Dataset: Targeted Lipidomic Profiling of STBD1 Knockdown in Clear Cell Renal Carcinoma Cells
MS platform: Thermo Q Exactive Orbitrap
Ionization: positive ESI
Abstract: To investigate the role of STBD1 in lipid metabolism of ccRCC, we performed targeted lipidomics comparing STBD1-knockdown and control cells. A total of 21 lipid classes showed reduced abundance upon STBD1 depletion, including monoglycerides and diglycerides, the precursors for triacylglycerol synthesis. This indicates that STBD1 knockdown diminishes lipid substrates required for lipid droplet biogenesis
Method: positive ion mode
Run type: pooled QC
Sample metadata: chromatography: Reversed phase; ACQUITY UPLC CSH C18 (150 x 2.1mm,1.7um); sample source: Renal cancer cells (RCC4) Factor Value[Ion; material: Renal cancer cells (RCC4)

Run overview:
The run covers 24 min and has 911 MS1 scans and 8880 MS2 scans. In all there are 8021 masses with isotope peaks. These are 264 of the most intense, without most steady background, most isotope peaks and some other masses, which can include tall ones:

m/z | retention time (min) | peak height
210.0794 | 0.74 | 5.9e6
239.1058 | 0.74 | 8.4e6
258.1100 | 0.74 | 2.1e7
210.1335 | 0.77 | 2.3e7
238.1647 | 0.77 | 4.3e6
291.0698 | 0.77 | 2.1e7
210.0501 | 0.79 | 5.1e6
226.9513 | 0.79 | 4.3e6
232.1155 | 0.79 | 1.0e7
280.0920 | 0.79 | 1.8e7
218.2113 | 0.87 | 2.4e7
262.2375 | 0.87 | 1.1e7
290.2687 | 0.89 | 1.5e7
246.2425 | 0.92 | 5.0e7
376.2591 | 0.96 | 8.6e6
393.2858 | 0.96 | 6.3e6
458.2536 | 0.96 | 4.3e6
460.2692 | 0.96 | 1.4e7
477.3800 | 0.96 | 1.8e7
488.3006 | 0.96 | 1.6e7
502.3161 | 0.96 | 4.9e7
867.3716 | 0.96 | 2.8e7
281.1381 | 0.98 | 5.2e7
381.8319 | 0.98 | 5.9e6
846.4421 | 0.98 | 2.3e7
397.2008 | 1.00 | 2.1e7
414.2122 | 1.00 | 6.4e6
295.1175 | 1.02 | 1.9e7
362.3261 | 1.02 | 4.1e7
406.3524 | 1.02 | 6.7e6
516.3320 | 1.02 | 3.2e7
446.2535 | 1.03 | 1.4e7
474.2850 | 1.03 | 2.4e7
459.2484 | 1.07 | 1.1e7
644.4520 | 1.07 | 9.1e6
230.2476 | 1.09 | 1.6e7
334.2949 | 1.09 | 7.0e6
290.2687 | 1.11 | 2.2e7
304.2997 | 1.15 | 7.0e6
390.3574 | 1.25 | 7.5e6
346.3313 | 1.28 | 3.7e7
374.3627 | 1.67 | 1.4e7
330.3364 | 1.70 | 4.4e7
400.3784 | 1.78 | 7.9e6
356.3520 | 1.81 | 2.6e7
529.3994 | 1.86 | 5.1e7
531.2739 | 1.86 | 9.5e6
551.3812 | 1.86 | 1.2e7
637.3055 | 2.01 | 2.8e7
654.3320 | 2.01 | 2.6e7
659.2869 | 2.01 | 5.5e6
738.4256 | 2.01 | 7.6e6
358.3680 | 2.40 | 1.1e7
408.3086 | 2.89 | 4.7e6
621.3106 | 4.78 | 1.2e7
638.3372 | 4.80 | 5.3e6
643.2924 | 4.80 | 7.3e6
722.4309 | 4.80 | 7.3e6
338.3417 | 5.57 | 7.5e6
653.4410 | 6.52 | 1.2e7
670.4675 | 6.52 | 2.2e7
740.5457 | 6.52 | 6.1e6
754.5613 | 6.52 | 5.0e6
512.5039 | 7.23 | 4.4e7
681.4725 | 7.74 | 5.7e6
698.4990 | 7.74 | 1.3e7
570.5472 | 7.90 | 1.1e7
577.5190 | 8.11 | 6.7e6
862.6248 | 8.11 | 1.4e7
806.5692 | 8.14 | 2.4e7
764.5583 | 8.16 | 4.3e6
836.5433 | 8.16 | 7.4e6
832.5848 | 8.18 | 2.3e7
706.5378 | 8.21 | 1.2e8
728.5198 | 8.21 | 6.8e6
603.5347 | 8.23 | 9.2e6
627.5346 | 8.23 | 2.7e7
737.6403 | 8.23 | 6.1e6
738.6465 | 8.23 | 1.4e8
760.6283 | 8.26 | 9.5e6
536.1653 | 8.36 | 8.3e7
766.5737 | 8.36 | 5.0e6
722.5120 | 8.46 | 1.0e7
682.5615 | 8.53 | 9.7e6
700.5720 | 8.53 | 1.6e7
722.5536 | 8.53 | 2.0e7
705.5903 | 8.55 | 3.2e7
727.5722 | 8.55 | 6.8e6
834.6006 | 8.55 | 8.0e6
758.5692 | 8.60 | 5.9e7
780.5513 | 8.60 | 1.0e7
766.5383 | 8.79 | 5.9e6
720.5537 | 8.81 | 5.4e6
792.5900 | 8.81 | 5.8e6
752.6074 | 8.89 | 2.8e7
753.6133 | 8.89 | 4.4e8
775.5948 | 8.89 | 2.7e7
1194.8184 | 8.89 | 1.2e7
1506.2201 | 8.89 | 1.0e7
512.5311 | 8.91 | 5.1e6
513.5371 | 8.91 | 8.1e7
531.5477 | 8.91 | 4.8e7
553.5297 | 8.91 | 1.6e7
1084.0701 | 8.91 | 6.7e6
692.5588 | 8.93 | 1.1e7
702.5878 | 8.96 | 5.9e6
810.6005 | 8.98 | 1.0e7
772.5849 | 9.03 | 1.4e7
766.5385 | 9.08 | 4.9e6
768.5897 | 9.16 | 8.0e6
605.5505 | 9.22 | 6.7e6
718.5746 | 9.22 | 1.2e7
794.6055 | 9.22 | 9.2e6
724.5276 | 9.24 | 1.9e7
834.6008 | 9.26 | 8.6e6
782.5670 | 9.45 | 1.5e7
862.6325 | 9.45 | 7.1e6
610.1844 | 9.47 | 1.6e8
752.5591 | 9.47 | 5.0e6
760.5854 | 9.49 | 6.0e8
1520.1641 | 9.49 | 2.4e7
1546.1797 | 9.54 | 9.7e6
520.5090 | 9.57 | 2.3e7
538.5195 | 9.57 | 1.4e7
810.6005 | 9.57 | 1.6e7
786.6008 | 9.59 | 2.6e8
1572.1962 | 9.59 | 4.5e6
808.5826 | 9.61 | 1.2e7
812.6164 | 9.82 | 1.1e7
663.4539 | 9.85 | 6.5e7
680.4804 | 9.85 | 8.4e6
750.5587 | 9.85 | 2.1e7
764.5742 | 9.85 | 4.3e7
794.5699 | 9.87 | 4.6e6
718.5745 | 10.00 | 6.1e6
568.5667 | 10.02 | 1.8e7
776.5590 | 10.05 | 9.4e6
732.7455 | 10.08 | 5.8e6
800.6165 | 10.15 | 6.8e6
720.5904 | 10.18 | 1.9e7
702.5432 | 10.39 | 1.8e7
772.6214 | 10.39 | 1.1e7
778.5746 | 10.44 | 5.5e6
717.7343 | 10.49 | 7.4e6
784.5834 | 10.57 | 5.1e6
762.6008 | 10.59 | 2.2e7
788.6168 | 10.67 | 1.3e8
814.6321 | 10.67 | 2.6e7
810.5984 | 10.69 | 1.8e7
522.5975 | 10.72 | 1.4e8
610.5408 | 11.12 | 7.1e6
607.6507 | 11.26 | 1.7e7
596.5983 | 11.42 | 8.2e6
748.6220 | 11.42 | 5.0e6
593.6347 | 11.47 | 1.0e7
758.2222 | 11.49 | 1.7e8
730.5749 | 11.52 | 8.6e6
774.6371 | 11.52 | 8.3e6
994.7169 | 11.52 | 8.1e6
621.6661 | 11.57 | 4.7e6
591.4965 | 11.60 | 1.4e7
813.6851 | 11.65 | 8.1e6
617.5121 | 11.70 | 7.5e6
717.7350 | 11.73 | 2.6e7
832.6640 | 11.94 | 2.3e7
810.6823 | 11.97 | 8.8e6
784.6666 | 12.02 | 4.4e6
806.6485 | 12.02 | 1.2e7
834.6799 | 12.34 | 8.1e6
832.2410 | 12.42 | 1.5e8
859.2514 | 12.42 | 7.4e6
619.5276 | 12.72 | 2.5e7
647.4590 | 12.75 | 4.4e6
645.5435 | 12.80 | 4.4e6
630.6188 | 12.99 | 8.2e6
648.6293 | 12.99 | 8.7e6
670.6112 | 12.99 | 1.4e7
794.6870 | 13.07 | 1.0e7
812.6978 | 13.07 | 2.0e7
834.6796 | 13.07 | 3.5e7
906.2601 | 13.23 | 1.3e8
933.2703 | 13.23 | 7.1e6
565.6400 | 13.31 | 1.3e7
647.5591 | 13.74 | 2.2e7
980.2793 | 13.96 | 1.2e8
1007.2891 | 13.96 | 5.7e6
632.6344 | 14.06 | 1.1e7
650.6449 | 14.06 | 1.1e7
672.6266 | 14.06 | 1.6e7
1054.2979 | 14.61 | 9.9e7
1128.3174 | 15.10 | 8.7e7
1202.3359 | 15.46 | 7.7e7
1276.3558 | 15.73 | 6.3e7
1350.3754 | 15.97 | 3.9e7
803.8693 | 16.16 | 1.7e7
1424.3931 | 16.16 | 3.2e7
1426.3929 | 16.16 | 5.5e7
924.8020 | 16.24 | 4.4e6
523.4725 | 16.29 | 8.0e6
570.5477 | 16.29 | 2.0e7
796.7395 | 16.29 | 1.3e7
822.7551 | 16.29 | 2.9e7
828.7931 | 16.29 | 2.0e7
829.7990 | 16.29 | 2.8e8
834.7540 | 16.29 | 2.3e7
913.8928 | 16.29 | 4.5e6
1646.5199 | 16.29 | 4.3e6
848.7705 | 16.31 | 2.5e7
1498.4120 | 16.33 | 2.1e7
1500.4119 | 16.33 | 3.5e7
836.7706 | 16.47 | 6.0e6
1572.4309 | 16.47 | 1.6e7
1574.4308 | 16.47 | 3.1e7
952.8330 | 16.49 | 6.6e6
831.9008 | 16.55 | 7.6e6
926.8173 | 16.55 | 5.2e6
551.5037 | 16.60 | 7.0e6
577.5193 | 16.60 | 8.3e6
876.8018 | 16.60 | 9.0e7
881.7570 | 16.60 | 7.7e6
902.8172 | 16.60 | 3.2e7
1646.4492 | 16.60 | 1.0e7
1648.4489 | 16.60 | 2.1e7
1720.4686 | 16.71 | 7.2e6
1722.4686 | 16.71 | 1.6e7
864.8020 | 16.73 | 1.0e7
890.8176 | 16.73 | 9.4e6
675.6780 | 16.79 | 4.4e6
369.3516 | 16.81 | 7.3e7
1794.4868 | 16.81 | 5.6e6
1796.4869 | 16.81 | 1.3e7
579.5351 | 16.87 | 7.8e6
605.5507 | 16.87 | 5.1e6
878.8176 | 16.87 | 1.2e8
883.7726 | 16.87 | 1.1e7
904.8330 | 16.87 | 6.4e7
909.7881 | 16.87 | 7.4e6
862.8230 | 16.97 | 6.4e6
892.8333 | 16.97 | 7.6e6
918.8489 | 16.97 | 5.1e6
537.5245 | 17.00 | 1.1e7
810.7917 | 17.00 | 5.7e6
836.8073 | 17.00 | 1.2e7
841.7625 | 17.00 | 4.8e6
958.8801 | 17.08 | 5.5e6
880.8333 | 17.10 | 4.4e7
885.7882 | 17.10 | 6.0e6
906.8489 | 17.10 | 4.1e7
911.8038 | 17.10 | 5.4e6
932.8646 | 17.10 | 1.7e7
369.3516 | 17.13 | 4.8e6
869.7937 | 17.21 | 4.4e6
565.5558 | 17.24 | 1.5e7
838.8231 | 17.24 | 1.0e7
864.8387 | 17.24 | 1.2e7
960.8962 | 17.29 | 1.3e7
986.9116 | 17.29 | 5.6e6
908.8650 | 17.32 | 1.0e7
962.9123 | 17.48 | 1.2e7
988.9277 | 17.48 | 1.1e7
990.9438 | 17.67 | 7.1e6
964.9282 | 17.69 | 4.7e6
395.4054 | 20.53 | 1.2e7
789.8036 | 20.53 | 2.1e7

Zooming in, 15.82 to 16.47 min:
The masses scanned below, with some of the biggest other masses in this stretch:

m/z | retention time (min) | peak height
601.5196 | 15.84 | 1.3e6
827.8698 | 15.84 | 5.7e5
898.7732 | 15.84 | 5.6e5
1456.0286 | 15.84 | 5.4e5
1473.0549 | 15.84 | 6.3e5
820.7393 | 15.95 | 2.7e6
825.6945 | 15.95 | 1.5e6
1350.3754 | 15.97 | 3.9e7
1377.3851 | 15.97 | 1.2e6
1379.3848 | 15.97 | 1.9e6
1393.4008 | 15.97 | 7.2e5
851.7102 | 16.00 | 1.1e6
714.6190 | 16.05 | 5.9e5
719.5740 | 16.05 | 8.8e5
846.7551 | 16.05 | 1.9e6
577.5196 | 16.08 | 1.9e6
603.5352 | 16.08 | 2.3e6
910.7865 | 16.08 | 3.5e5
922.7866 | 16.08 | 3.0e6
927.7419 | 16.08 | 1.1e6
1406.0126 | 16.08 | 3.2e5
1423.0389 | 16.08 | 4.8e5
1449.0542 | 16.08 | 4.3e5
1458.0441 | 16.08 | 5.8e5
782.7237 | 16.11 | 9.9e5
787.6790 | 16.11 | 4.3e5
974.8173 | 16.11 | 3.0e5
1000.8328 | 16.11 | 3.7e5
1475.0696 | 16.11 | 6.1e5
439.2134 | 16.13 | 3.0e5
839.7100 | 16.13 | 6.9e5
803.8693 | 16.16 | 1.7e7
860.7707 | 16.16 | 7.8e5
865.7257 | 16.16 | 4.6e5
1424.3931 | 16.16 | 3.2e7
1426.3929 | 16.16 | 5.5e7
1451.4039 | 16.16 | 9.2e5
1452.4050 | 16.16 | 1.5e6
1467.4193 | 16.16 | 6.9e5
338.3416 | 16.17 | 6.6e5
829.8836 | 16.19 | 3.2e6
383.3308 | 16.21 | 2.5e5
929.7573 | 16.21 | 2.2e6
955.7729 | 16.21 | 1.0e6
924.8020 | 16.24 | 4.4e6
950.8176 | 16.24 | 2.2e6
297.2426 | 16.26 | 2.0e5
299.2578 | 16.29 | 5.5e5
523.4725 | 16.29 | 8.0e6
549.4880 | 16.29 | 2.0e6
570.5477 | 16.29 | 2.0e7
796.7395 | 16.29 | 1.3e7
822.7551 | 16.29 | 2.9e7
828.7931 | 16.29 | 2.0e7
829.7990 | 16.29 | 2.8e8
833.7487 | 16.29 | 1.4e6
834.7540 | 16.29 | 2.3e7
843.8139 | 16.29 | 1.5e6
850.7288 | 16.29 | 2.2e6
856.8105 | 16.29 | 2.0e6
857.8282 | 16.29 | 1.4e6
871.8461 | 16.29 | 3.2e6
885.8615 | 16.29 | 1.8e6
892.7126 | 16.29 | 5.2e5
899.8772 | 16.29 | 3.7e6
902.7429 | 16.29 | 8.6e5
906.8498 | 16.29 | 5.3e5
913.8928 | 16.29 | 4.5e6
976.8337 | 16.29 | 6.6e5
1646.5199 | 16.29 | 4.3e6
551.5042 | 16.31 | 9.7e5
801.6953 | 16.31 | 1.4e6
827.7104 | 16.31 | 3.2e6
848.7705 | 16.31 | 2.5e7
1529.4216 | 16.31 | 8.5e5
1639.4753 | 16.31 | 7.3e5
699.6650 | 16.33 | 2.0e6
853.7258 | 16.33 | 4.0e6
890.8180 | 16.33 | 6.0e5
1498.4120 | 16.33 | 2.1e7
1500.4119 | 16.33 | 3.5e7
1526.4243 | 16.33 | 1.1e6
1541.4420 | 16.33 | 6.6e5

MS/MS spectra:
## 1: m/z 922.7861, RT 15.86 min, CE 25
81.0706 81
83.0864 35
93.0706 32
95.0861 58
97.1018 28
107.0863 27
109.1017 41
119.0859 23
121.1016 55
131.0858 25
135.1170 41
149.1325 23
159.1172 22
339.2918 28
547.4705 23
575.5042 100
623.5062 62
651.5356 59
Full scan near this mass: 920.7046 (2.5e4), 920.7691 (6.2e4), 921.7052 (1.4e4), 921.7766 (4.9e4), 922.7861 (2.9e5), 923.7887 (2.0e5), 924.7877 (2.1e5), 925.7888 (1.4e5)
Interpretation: Level 3: TG 56:7 | C59H100O6 | [M+NH4]+.
Peak assignments: 81.0706 = C6H9+; 83.0864 = C6H11+; 93.0706 = C7H9+; 95.0861 = C7H11+; 97.1018 = C7H13+; 107.0863 = C8H11+; 109.1017 = C8H13+; 119.0859 = C9H11+; 121.1016 = C9H13+; 131.0858 = C10H11+; 135.1170 = C10H15+; 149.1325 = C11H17+; 159.1172 = C12H15+; 339.2918 = C21H39O3+; 623.5062 = C41H67O4+

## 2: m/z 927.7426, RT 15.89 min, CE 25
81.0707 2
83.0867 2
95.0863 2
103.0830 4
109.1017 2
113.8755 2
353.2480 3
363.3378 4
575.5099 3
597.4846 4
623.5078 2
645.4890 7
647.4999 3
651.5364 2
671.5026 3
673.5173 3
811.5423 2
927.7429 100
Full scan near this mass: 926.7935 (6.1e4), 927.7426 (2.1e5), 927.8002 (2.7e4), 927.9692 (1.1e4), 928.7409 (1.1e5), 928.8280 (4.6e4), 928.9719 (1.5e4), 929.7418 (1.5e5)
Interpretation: Comes out with scan 1, and the two masses fit one molecule, C59H100O6, as [M+NH4]+ there and [M+Na]+ here. That would make the ion C59H100NaO6+.

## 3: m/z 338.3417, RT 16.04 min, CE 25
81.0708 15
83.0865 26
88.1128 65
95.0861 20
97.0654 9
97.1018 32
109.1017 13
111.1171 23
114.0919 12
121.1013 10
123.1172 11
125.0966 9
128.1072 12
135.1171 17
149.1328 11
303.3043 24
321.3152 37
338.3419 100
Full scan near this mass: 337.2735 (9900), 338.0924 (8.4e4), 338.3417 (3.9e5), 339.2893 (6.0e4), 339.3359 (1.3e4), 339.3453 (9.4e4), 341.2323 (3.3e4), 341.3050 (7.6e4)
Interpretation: Likely formula C22H43NO ([M+H]+, ion C22H44NO+). (p = 0.94). Likely class: Fatty Acyls.
Peak assignments: 81.0708 = C6H9+; 83.0865 = C6H11+; 88.1128 = C5H14N+; 95.0861 = C7H11+; 97.0654 = C6H9O+; 97.1018 = C7H13+; 109.1017 = C8H13+; 111.1171 = C8H15+; 114.0919 = C6H12NO+; 121.1013 = C9H13+; 123.1172 = C9H15+; 125.0966 = C8H13O+; 128.1072 = C7H14NO+; 135.1171 = C10H15+; 149.1328 = C11H17+; 338.3419 = C22H44NO+ (precursor)

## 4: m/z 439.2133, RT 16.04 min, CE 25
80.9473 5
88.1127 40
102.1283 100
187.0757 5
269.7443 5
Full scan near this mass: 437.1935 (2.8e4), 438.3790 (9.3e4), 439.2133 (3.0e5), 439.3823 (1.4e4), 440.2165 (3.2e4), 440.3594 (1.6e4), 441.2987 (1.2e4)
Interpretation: Low-mass fragments fit 102.1283 C6H16N+, 88.1127 C5H14N+. Candidate ion formulas, none certain: C27H27N4O2+ 0.43. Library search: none.

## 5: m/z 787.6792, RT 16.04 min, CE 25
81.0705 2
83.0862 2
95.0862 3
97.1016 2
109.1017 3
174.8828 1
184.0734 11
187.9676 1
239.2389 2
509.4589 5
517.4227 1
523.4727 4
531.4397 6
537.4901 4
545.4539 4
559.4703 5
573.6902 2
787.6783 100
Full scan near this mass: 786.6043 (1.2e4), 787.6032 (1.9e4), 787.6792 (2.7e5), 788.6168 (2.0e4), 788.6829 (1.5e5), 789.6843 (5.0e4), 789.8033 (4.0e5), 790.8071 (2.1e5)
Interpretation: Low-mass fragments fit 109.1017 C8H13+, 97.1016 C7H13+, 95.0862 C7H11+, 83.0862 C6H11+, 81.0705 C6H9+. Formula: undetermined. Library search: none.

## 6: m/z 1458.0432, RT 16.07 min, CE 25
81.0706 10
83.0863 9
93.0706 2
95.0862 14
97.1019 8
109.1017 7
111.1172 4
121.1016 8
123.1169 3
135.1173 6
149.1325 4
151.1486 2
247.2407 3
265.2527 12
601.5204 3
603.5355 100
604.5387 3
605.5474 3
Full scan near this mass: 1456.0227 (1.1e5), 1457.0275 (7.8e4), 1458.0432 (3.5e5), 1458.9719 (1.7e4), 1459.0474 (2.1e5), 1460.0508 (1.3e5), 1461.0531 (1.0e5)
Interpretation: Ion formula C81H151O17P2+; adduct and structure open. Much of the strong signal is not assigned to this ion.

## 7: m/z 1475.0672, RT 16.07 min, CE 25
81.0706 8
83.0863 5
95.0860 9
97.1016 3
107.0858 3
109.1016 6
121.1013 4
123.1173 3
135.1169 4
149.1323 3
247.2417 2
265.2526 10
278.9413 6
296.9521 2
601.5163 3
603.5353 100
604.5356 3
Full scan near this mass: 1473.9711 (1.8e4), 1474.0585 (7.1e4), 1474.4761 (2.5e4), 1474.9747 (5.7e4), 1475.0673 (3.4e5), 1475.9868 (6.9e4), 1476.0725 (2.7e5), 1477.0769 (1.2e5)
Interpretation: Ion formula C81H154NO17P2+; adduct and structure open. Much of the strong signal is not assigned to this ion.

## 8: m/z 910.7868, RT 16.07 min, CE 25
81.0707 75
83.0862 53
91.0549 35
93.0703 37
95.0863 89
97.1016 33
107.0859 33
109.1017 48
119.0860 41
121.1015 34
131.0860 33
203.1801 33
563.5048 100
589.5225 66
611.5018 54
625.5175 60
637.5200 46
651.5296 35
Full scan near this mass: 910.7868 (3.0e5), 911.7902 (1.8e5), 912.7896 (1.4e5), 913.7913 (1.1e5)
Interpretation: Likely formula C58H100O6 ([M+NH4]+, ion C58H104NO6+). (p = 0.96). Likely class: Glycerolipids.
Peak assignments: 81.0707 = C6H9+; 83.0862 = C6H11+; 91.0549 = C7H7+; 93.0703 = C7H9+; 95.0863 = C7H11+; 97.1016 = C7H13+; 107.0859 = C8H11+; 109.1017 = C8H13+; 119.0860 = C9H11+; 121.1015 = C9H13+; 131.0860 = C10H11+; 203.1801 = C15H23+; 563.5048 = C36H67O4+; 589.5225 = C38H69O4+; 637.5200 = C42H69O4+

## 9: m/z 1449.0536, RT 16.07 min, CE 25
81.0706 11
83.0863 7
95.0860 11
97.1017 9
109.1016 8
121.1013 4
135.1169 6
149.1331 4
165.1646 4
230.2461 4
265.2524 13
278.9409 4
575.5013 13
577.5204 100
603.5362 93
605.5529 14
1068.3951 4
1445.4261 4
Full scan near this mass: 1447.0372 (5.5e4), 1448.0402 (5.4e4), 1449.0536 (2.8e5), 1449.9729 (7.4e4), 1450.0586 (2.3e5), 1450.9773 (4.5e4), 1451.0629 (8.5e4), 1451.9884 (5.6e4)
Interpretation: Ion formula C79H152NO17P2+; adduct and structure open. Much of the strong signal is not assigned to this ion.

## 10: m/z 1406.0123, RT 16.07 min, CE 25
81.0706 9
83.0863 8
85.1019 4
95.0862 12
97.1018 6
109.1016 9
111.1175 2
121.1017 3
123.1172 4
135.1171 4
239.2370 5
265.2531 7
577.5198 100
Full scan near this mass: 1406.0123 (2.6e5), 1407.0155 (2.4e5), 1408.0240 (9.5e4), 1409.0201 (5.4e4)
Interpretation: Ion formula C77H147O17P2+; adduct and structure open. Much of the strong signal is not assigned to this ion.

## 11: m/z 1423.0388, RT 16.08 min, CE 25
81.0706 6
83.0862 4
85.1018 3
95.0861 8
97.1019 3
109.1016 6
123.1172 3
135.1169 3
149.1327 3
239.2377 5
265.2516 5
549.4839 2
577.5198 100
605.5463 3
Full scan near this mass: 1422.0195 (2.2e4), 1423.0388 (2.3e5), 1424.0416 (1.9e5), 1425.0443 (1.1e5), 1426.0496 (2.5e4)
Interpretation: Ion formula C77H150NO17P2+; adduct and structure open. Much of the strong signal is not assigned to this ion.

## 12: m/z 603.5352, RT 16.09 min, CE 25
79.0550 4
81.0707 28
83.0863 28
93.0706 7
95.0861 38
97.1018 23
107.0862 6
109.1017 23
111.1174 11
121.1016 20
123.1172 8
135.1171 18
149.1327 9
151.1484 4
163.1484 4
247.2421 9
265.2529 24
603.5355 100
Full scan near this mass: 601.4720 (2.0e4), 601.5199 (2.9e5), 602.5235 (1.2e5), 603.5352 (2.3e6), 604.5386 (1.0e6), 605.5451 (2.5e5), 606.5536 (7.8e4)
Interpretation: Ion formula C39H71O4+; adduct and structure open. (p = 1.00).
Peak assignments: 79.0550 = C6H7+; 81.0707 = C6H9+; 83.0863 = C6H11+; 93.0706 = C7H9+; 95.0861 = C7H11+; 97.1018 = C7H13+; 107.0862 = C8H11+; 109.1017 = C8H13+; 111.1174 = C8H15+; 121.1016 = C9H13+; 123.1172 = C9H15+; 135.1171 = C10H15+; 149.1327 = C11H17+; 151.1484 = C11H19+; 163.1484 = C12H19+; 603.5355 = C39H71O4+ (precursor)

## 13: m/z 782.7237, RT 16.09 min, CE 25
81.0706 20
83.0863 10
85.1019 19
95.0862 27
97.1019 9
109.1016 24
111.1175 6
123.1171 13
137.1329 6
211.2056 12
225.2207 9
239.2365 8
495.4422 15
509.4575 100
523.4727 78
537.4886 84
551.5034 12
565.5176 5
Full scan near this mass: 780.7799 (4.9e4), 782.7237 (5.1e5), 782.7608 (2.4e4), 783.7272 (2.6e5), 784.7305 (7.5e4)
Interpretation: Level 3: TG 45:0 | C48H92O6 | [M+NH4]+. Only the total of carbons and double bonds is known.
Peak assignments: 81.0706 = C6H9+; 83.0863 = C6H11+; 85.1019 = C6H13+; 95.0862 = C7H11+; 97.1019 = C7H13+; 109.1016 = C8H13+; 111.1175 = C8H15+; 123.1171 = C9H15+; 137.1329 = C10H17+; 495.4422 = C31H59O4+; 509.4575 = C32H61O4+; 537.4886 = C34H65O4+

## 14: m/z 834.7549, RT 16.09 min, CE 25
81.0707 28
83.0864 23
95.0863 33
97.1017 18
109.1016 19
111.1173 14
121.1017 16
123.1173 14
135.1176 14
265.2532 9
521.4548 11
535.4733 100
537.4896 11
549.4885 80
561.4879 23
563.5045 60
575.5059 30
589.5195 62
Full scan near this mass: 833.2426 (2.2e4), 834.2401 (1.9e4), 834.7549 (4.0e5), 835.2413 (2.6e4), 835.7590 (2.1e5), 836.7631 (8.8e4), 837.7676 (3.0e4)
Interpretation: triacylglycerol; TG 49:2; C52H96O6; [M+NH4]+.
Peak assignments: 81.0707 = C6H9+; 83.0864 = C6H11+; 95.0863 = C7H11+; 97.1017 = C7H13+; 109.1016 = C8H13+; 111.1173 = C8H15+; 121.1017 = C9H13+; 123.1173 = C9H15+; 135.1176 = C10H15+; 265.2532 = C18H33O+; 535.4733 = C34H63O4+; 537.4896 = C34H65O4+; 563.5045 = C36H67O4+; 575.5059 = C37H67O4+

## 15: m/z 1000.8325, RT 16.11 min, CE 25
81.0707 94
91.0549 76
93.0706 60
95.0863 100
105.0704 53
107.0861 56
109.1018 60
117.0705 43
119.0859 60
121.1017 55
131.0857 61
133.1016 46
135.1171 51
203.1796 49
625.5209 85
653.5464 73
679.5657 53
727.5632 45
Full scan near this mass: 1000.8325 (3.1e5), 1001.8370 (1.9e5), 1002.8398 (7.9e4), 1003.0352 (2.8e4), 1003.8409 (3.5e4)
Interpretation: Best ion formula, uncertain: C65H110NO6+.
Peak assignments: 81.0707 = C6H9+; 91.0549 = C7H7+; 93.0706 = C7H9+; 95.0863 = C7H11+; 105.0704 = C8H9+; 107.0861 = C8H11+; 109.1018 = C8H13+; 117.0705 = C9H9+; 119.0859 = C9H11+; 121.1017 = C9H13+; 131.0857 = C10H11+; 133.1016 = C10H13+; 135.1171 = C10H15+; 203.1796 = C15H23+; 625.5209 = C41H69O4+

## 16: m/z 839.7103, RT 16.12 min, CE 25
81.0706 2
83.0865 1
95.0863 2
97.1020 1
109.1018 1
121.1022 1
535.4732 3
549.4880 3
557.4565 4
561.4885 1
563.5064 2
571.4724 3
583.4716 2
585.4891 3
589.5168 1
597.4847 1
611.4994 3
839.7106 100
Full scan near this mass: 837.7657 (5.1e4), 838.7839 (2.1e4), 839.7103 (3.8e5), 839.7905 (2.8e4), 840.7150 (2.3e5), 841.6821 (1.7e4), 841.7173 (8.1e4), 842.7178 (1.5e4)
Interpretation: Likely formula C52H96O6 ([M+Na]+, ion C52H96NaO6+). (p = 0.97).
Peak assignments: 81.0706 = C6H9+; 83.0865 = C6H11+; 95.0863 = C7H11+; 97.1020 = C7H13+; 109.1018 = C8H13+; 121.1022 = C9H13+; 549.4880 = C33H66NaO4+; 557.4565 = C34H62NaO4+; 561.4885 = C34H66NaO4+; 563.5064 = C36H67O4+; 571.4724 = C35H64NaO4+; 583.4716 = C36H64NaO4+; 839.7106 = C52H96NaO6+ (precursor)

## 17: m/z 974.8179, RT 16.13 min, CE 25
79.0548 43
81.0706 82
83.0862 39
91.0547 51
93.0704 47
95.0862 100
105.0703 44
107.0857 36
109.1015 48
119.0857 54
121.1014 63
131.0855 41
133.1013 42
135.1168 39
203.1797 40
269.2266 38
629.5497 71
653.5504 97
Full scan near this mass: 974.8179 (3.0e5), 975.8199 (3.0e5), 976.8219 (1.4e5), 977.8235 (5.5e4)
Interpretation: Level 3: TG 60:9 | C63H104O6 | [M+NH4]+.
Peak assignments: 79.0548 = C6H7+; 81.0706 = C6H9+; 83.0862 = C6H11+; 91.0547 = C7H7+; 93.0704 = C7H9+; 95.0862 = C7H11+; 105.0703 = C8H9+; 107.0857 = C8H11+; 109.1015 = C8H13+; 119.0857 = C9H11+; 121.1014 = C9H13+; 131.0855 = C10H11+; 133.1013 = C10H13+; 135.1168 = C10H15+; 203.1797 = C15H23+

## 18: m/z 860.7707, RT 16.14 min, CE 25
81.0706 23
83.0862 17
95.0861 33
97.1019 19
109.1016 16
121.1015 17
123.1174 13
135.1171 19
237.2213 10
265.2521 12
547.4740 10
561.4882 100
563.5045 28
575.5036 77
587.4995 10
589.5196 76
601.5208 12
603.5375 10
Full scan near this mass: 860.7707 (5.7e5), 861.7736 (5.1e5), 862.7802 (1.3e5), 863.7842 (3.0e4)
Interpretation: Level 3: TG 51:3 | C54H98O6 | [M+NH4]+.
Peak assignments: 81.0706 = C6H9+; 83.0862 = C6H11+; 95.0861 = C7H11+; 97.1019 = C7H13+; 109.1016 = C8H13+; 121.1015 = C9H13+; 123.1174 = C9H15+; 135.1171 = C10H15+; 547.4740 = C35H63O4+; 563.5045 = C36H67O4+; 601.5208 = C39H69O4+; 603.5375 = C39H71O4+

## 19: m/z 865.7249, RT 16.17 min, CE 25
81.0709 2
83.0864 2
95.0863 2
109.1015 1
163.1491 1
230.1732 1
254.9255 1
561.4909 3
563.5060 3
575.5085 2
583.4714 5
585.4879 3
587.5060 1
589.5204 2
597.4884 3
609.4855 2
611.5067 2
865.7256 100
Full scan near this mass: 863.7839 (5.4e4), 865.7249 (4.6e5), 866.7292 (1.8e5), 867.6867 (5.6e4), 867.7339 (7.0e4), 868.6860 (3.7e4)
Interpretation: Elutes with scan 18, and together they fit one molecule, C54H98O6, as [M+NH4]+ there and [M+Na]+ here. That would make the ion C54H98NaO6+.
Peak assignments: 81.0709 = C6H9+; 83.0864 = C6H11+; 95.0863 = C7H11+; 109.1015 = C8H13+; 163.1491 = C12H19+; 561.4909 = C36H65O4+; 563.5060 = C36H67O4+; 583.4714 = C36H64NaO4+; 585.4879 = C36H66NaO4+; 587.5060 = C38H67O4+; 597.4884 = C37H66NaO4+; 611.5067 = C40H67O4+; 865.7256 = C54H98NaO6+ (precursor)

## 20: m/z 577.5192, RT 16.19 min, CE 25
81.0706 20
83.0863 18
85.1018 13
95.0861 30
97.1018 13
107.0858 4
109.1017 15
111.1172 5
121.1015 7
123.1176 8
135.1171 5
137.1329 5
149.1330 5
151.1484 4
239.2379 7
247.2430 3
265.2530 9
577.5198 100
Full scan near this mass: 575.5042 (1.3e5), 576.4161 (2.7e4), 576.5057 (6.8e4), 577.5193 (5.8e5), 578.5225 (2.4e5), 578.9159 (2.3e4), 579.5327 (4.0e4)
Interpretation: Ion formula C37H69O4+; adduct and structure open. (p = 1.00). Likely class: Glycerolipids.
Peak assignments: 81.0706 = C6H9+; 83.0863 = C6H11+; 85.1018 = C6H13+; 95.0861 = C7H11+; 97.1018 = C7H13+; 107.0858 = C8H11+; 109.1017 = C8H13+; 111.1172 = C8H15+; 121.1015 = C9H13+; 123.1176 = C9H15+; 135.1171 = C10H15+; 137.1329 = C10H17+; 149.1330 = C11H17+; 151.1484 = C11H19+; 239.2379 = C16H31O+; 247.2430 = C18H31+; 265.2530 = C18H33O+; 577.5198 = C37H69O4+ (precursor)

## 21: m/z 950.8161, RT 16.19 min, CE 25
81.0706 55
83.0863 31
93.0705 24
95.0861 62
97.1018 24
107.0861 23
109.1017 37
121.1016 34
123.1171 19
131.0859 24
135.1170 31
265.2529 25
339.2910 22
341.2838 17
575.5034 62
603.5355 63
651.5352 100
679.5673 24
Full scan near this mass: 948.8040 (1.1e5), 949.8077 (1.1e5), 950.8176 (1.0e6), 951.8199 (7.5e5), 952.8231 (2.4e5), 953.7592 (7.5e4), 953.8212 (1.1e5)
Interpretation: triacylglycerol; TG 58:7; C61H104O6; [M+NH4]+.
Peak assignments: 81.0706 = C6H9+; 83.0863 = C6H11+; 93.0705 = C7H9+; 95.0861 = C7H11+; 97.1018 = C7H13+; 107.0861 = C8H11+; 109.1017 = C8H13+; 121.1016 = C9H13+; 123.1171 = C9H15+; 131.0859 = C10H11+; 135.1170 = C10H15+; 265.2529 = C18H33O+; 339.2910 = C21H39O3+; 679.5673 = C45H75O4+

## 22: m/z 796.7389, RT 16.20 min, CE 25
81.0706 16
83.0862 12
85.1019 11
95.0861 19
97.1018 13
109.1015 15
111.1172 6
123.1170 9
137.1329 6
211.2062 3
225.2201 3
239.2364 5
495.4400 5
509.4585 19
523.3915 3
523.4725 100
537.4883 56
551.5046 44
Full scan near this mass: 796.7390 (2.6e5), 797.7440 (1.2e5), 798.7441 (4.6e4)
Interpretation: Lipid: TG 46:0 (C49H94O6, [M+NH4]+).
Peak assignments: 81.0706 = C6H9+; 83.0862 = C6H11+; 85.1019 = C6H13+; 95.0861 = C7H11+; 97.1018 = C7H13+; 109.1015 = C8H13+; 111.1172 = C8H15+; 123.1170 = C9H15+; 137.1329 = C10H17+; 509.4585 = C32H61O4+; 551.5046 = C35H67O4+

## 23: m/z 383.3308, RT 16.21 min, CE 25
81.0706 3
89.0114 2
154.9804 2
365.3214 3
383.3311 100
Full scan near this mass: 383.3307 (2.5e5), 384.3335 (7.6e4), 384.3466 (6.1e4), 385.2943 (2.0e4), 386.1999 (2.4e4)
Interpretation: Ion formula C27H43O+; adduct and structure open. (p = 0.97). Likely class: Steroids and steroid derivatives.
Chance of each structure: 0.35 CC(C)CCCC(C)C1CCC2C3=CC=C4CC(O)CCC4(C)C3=CCC21C as [M+H]+; 0.06 CC(C)=CCCC(C)C1CC=C2C3=C(CCC21C)C1(C)CCC(O)CC1CC3 as [M+H]+; 0.06 CC(C)CCCC(C)C1CCC2C3C(C=O)=C4C=CCCC4(C)C3CCC12C as [M+H]+; 0.06 CC(CC1CCCC1)C1CCC2C3=CC=C4CC(O)CCC4(C)C3CCC21C as [M+H]+; 0.04 Colestolone, CC(C)CCCC(C)C1CC(=O)C2=C3CCC4CC(O)CCC4(C)C3CCC21C as [M+H-H2O]+; 0.43 other
Peak assignments: 81.0706 = C6H9+; 365.3214 = C27H41+ (H2O lost); 383.3311 = C27H43O+ (precursor)

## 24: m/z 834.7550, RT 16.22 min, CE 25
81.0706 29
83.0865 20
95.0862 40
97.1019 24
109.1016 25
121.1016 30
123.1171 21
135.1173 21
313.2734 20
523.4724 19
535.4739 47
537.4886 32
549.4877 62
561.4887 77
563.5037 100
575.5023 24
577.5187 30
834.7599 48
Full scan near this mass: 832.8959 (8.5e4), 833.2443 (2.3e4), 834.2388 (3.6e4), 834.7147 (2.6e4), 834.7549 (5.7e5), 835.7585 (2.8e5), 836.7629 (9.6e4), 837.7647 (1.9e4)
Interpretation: Level 3: TG 49:2 | C52H96O6 | [M+NH4]+. Sum composition; the individual chains are not resolved.
Peak assignments: 81.0706 = C6H9+; 83.0865 = C6H11+; 95.0862 = C7H11+; 97.1019 = C7H13+; 109.1016 = C8H13+; 121.1016 = C9H13+; 123.1171 = C9H15+; 135.1173 = C10H15+; 535.4739 = C34H63O4+; 537.4886 = C34H65O4+; 561.4887 = C36H65O4+; 834.7599 = C52H100NO6+ (precursor)

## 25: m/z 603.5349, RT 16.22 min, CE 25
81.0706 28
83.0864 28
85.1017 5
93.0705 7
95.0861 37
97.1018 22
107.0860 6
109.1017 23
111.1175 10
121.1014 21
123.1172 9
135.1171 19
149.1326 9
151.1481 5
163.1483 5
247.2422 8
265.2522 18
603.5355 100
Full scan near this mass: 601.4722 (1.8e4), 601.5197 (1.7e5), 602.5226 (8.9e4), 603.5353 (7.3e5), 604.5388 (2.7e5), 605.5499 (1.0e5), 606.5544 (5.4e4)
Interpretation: Ion formula C39H71O4+; adduct and structure open. (p = 1.00). Likely class: Glycerolipids.
Peak assignments: 81.0706 = C6H9+; 83.0864 = C6H11+; 85.1017 = C6H13+; 93.0705 = C7H9+; 95.0861 = C7H11+; 97.1018 = C7H13+; 107.0860 = C8H11+; 109.1017 = C8H13+; 111.1175 = C8H15+; 121.1014 = C9H13+; 123.1172 = C9H15+; 135.1171 = C10H15+; 149.1326 = C11H17+; 151.1481 = C11H19+; 163.1483 = C12H19+; 603.5355 = C39H71O4+ (precursor)

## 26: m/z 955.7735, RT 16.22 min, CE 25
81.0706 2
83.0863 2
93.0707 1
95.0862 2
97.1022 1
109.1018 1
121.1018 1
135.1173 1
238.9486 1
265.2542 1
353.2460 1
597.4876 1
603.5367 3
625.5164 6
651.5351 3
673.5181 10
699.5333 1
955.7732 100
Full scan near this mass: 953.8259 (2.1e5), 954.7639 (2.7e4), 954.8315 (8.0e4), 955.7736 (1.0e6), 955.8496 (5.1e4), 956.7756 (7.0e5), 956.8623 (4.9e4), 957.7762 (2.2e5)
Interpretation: Appears at about the same time as scan 21, and together they fit one molecule, C61H104O6, as [M+NH4]+ there and [M+Na]+ here. So this ion is probably C61H104NaO6+.
Peak assignments: 81.0706 = C6H9+; 83.0863 = C6H11+; 93.0707 = C7H9+; 95.0862 = C7H11+; 97.1022 = C7H13+; 109.1018 = C8H13+; 121.1018 = C9H13+; 135.1173 = C10H15+; 265.2542 = C18H33O+; 353.2460 = C22H34NaO2+; 597.4876 = C37H66NaO4+; 651.5351 = C41H72NaO4+; 673.5181 = C43H70NaO4+; 699.5333 = C45H72NaO4+; 955.7732 = C61H104NaO6+ (precursor)

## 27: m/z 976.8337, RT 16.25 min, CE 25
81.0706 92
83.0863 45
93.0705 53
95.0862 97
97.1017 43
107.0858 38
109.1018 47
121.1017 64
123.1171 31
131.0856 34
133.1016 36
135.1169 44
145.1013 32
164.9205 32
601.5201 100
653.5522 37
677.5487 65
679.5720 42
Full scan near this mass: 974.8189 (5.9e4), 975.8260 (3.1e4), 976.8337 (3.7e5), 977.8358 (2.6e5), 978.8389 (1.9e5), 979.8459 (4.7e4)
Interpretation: Lipid: TG 60:8 (C63H106O6, [M+NH4]+). Sum composition; the individual chains are not resolved.
Peak assignments: 81.0706 = C6H9+; 83.0863 = C6H11+; 93.0705 = C7H9+; 95.0862 = C7H11+; 97.1017 = C7H13+; 107.0858 = C8H11+; 109.1018 = C8H13+; 121.1017 = C9H13+; 123.1171 = C9H15+; 131.0856 = C10H11+; 133.1016 = C10H13+; 135.1169 = C10H15+; 145.1013 = C11H13+; 601.5201 = C39H69O4+; 653.5522 = C43H73O4+

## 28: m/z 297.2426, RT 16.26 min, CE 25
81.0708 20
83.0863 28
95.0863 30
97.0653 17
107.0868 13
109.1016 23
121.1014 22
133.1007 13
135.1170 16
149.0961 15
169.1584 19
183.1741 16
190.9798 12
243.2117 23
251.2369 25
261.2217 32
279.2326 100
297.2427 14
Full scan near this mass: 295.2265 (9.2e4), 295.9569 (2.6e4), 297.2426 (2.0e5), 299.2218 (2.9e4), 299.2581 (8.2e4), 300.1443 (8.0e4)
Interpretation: Ion formula C18H33O3+; adduct and structure open. (p = 1.00).
Peak assignments: 81.0708 = C6H9+; 83.0863 = C6H11+; 95.0863 = C7H11+; 97.0653 = C6H9O+; 107.0868 = C8H11+; 109.1016 = C8H13+; 121.1014 = C9H13+; 135.1170 = C10H15+; 149.0961 = C10H13O+; 243.2117 = C18H27+ (3 H2O lost); 261.2217 = C18H29O+ (2 H2O lost); 279.2326 = C18H31O2+ (H2O lost); 297.2427 = C18H33O3+ (precursor)

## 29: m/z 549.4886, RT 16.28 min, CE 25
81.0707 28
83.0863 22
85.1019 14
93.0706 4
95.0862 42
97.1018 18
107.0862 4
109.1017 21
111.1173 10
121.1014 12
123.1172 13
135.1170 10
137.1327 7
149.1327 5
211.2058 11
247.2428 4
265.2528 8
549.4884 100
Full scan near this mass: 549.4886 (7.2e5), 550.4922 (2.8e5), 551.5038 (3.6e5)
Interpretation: Ion formula C35H65O4+; adduct and structure open. (p = 1.00). Likely class: Glycerolipids.
Peak assignments: 81.0707 = C6H9+; 83.0863 = C6H11+; 85.1019 = C6H13+; 93.0706 = C7H9+; 95.0862 = C7H11+; 97.1018 = C7H13+; 107.0862 = C8H11+; 109.1017 = C8H13+; 111.1173 = C8H15+; 121.1014 = C9H13+; 123.1172 = C9H15+; 135.1170 = C10H15+; 137.1327 = C10H17+; 149.1327 = C11H17+; 211.2058 = C14H27O+; 247.2428 = C18H31+; 549.4884 = C35H65O4+ (precursor)

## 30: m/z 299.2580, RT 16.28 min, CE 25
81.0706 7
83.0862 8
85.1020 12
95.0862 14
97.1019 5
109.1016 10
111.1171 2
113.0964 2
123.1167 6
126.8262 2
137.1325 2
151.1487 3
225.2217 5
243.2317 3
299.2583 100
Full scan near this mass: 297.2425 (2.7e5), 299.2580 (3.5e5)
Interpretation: Ion formula C18H35O3+; adduct and structure open. (p = 1.00).
Peak assignments: 81.0706 = C6H9+; 83.0862 = C6H11+; 85.1020 = C6H13+; 95.0862 = C7H11+; 97.1019 = C7H13+; 109.1016 = C8H13+; 111.1171 = C8H15+; 113.0964 = C7H13O+; 123.1167 = C9H15+; 137.1325 = C10H17+; 151.1487 = C11H19+; 225.2217 = C15H29O+ (C3H6O2 lost); 299.2583 = C18H35O3+ (precursor)

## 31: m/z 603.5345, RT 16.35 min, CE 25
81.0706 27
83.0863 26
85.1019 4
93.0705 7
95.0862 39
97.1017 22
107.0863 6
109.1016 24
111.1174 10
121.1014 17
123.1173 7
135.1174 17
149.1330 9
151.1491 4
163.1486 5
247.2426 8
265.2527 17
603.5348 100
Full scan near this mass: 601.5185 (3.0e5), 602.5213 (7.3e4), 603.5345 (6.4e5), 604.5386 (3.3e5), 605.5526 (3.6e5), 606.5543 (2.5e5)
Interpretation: Ion formula C39H71O4+; adduct and structure open. (p = 1.00).
Peak assignments: 81.0706 = C6H9+; 83.0863 = C6H11+; 85.1019 = C6H13+; 93.0705 = C7H9+; 95.0862 = C7H11+; 97.1017 = C7H13+; 107.0863 = C8H11+; 109.1016 = C8H13+; 111.1174 = C8H15+; 121.1014 = C9H13+; 123.1173 = C9H15+; 135.1174 = C10H15+; 149.1330 = C11H17+; 151.1491 = C11H19+; 163.1486 = C12H19+; 247.2426 = C18H31+; 603.5348 = C39H71O4+ (precursor)

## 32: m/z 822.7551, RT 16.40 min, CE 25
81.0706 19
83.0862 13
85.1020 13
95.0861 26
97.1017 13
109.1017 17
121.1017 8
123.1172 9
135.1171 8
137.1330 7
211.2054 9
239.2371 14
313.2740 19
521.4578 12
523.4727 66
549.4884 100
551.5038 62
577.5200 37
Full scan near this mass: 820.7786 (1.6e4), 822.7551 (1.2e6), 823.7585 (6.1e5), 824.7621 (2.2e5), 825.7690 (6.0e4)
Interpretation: [M+NH4]+ of TG 48:1, C51H96O6 (rule-based lipid annotation).
Peak assignments: 81.0706 = C6H9+; 83.0862 = C6H11+; 85.1020 = C6H13+; 95.0861 = C7H11+; 97.1017 = C7H13+; 109.1017 = C8H13+; 121.1017 = C9H13+; 123.1172 = C9H15+; 135.1171 = C10H15+; 137.1330 = C10H17+; 521.4578 = C33H61O4+; 577.5200 = C37H69O4+

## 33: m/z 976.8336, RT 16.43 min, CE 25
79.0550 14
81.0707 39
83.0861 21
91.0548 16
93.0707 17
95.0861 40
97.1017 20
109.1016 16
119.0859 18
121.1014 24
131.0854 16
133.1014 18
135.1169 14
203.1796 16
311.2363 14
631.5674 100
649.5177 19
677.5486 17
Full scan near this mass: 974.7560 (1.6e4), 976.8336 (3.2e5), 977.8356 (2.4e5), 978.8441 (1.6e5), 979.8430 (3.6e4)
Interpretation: Best ion formula, uncertain: C63H110NO6+.
Peak assignments: 79.0550 = C6H7+; 81.0707 = C6H9+; 83.0861 = C6H11+; 91.0548 = C7H7+; 93.0707 = C7H9+; 95.0861 = C7H11+; 97.1017 = C7H13+; 109.1016 = C8H13+; 119.0859 = C9H11+; 121.1014 = C9H13+; 131.0854 = C10H11+; 133.1014 = C10H13+; 135.1169 = C10H15+; 203.1796 = C15H23+; 631.5674 = C41H75O4+

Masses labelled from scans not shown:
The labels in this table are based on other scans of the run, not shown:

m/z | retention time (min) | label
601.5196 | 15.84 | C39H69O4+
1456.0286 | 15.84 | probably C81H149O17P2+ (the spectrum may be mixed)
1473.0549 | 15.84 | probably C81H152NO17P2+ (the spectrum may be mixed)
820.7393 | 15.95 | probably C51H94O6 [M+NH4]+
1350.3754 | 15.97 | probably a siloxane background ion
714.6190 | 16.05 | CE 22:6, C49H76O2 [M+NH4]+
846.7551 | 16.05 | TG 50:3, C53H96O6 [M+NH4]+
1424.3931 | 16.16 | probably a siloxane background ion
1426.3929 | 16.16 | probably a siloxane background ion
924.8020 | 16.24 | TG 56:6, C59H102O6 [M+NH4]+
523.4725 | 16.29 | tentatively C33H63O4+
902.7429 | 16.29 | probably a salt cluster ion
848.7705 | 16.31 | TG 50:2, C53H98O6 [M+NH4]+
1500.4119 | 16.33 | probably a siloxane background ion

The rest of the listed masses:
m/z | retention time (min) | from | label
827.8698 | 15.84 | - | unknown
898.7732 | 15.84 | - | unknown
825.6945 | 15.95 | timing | probably [M+Na]+ of the molecule that gives 820.7393 (C51H94O6)
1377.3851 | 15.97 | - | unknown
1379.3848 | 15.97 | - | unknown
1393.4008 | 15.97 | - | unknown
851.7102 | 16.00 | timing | probably [M+Na]+ of the molecule that gives 846.7551 (TG 50:3)
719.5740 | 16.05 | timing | probably [M+Na]+ of the molecule that gives 714.6190 (CE 22:6)
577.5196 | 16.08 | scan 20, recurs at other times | C37H69O4+ (perhaps background, or a peak's tail)
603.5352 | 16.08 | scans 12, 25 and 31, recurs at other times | C39H71O4+ (perhaps background, or a peak's tail)
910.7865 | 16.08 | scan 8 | probably C58H100O6 [M+NH4]+
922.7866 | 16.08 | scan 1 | TG 56:7, C59H100O6 [M+NH4]+
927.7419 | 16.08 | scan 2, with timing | probably [M+Na]+ of the molecule that gives 922.7866 (TG 56:7)
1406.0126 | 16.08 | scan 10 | probably C77H147O17P2+ (the spectrum may be mixed)
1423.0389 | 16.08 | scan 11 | probably C77H150NO17P2+ (the spectrum may be mixed)
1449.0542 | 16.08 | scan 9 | probably C79H152NO17P2+ (the spectrum may be mixed)
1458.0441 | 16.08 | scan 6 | probably C81H151O17P2+ (the spectrum may be mixed)
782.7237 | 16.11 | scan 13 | TG 45:0, C48H92O6 [M+NH4]+
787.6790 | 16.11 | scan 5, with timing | probably [M+Na]+ of the molecule that gives 782.7237 (TG 45:0)
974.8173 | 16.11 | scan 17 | TG 60:9, C63H104O6 [M+NH4]+
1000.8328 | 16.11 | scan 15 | tentatively C65H110NO6+
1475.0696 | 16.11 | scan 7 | probably C81H154NO17P2+ (the spectrum may be mixed)
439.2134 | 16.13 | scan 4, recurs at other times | unknown (perhaps background, or a peak's tail)
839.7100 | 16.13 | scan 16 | probably C52H96O6 [M+Na]+
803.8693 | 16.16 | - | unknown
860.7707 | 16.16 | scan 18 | TG 51:3, C54H98O6 [M+NH4]+
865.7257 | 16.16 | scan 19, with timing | probably [M+Na]+ of the molecule that gives 860.7707 (TG 51:3)
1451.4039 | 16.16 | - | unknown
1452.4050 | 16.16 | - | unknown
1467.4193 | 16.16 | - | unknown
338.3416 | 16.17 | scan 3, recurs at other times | probably C22H43NO [M+H]+ (perhaps background, or a peak's tail)
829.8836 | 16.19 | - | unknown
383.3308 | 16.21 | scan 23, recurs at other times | C27H43O+ (perhaps background, or a peak's tail)
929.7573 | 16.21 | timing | probably [M+Na]+ of the molecule that gives 924.8020 (TG 56:6)
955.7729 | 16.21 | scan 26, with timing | probably [M+Na]+ of the molecule that gives 950.8176 (TG 58:7)
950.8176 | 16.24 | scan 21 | TG 58:7, C61H104O6 [M+NH4]+
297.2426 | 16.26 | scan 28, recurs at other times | C18H33O3+ (perhaps background, or a peak's tail)
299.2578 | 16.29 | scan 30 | C18H35O3+
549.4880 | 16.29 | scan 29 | C35H65O4+
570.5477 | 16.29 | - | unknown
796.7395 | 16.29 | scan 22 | TG 46:0, C49H94O6 [M+NH4]+
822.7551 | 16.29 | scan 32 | TG 48:1, C51H96O6 [M+NH4]+
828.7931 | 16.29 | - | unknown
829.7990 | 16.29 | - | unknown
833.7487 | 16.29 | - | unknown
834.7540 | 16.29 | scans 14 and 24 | TG 49:2, C52H96O6 [M+NH4]+
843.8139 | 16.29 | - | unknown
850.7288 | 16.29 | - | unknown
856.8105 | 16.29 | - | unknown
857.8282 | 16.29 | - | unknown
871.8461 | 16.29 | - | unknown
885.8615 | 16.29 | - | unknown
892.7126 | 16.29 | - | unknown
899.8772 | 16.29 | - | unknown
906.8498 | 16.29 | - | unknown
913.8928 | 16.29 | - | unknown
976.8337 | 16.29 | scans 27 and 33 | TG 60:8, C63H106O6 [M+NH4]+
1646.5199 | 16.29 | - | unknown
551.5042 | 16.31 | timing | probably an in-source fragment of the molecule that gives 796.7395 (TG 46:0)
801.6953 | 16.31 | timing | probably [M+Na]+ of the molecule that gives 796.7395 (TG 46:0)
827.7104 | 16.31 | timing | probably [M+Na]+ of the molecule that gives 822.7551 (TG 48:1)
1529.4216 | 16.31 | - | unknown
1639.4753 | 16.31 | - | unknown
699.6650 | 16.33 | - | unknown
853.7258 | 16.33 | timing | probably [M+Na]+ of the molecule that gives 848.7705 (TG 50:2)
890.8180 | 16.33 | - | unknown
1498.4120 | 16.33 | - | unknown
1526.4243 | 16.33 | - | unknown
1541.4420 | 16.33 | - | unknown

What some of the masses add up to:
- At 15.95 min, 2 masses probably come from one molecule, C51H94O6: 820.7393 [M+NH4]+ and 825.6945 [M+Na]+.
- At 16.05 min, 2 masses probably come from one molecule, TG 50:3 (C53H96O6): 846.7551 [M+NH4]+ and 851.7102 [M+Na]+.
- At 16.05 min, 2 masses probably come from one molecule, CE 22:6 (C49H76O2): 714.6190 [M+NH4]+ and 719.5740 [M+Na]+.
- At 16.08 min, 2 masses probably come from one molecule, TG 56:7 (C59H100O6): 922.7866 [M+NH4]+ and 927.7419 [M+Na]+.
- At 16.11 min, 2 masses probably come from one molecule, TG 45:0 (C48H92O6): 782.7237 [M+NH4]+ and 787.6790 [M+Na]+.
- At 16.16 min, 2 masses probably come from one molecule, TG 51:3 (C54H98O6): 860.7707 [M+NH4]+ and 865.7257 [M+Na]+.
- At 16.24 min, 2 masses probably come from one molecule, TG 58:7 (C61H104O6): 950.8176 [M+NH4]+ and 955.7729 [M+Na]+.
- At 16.24 min, 2 masses probably come from one molecule, TG 56:6 (C59H102O6): 924.8020 [M+NH4]+ and 929.7573 [M+Na]+.
- At 16.29 min, 2 masses probably come from one molecule, TG 48:1 (C51H96O6): 822.7551 [M+NH4]+ and 827.7104 [M+Na]+.
- At 16.29 min, 3 masses probably come from one molecule, TG 46:0 (C49H94O6): 796.7395 [M+NH4]+, 801.6953 [M+Na]+ and 551.5042 fragment.
- At 16.31 min, 2 masses probably come from one molecule, TG 50:2 (C53H98O6): 848.7705 [M+NH4]+ and 853.7258 [M+Na]+.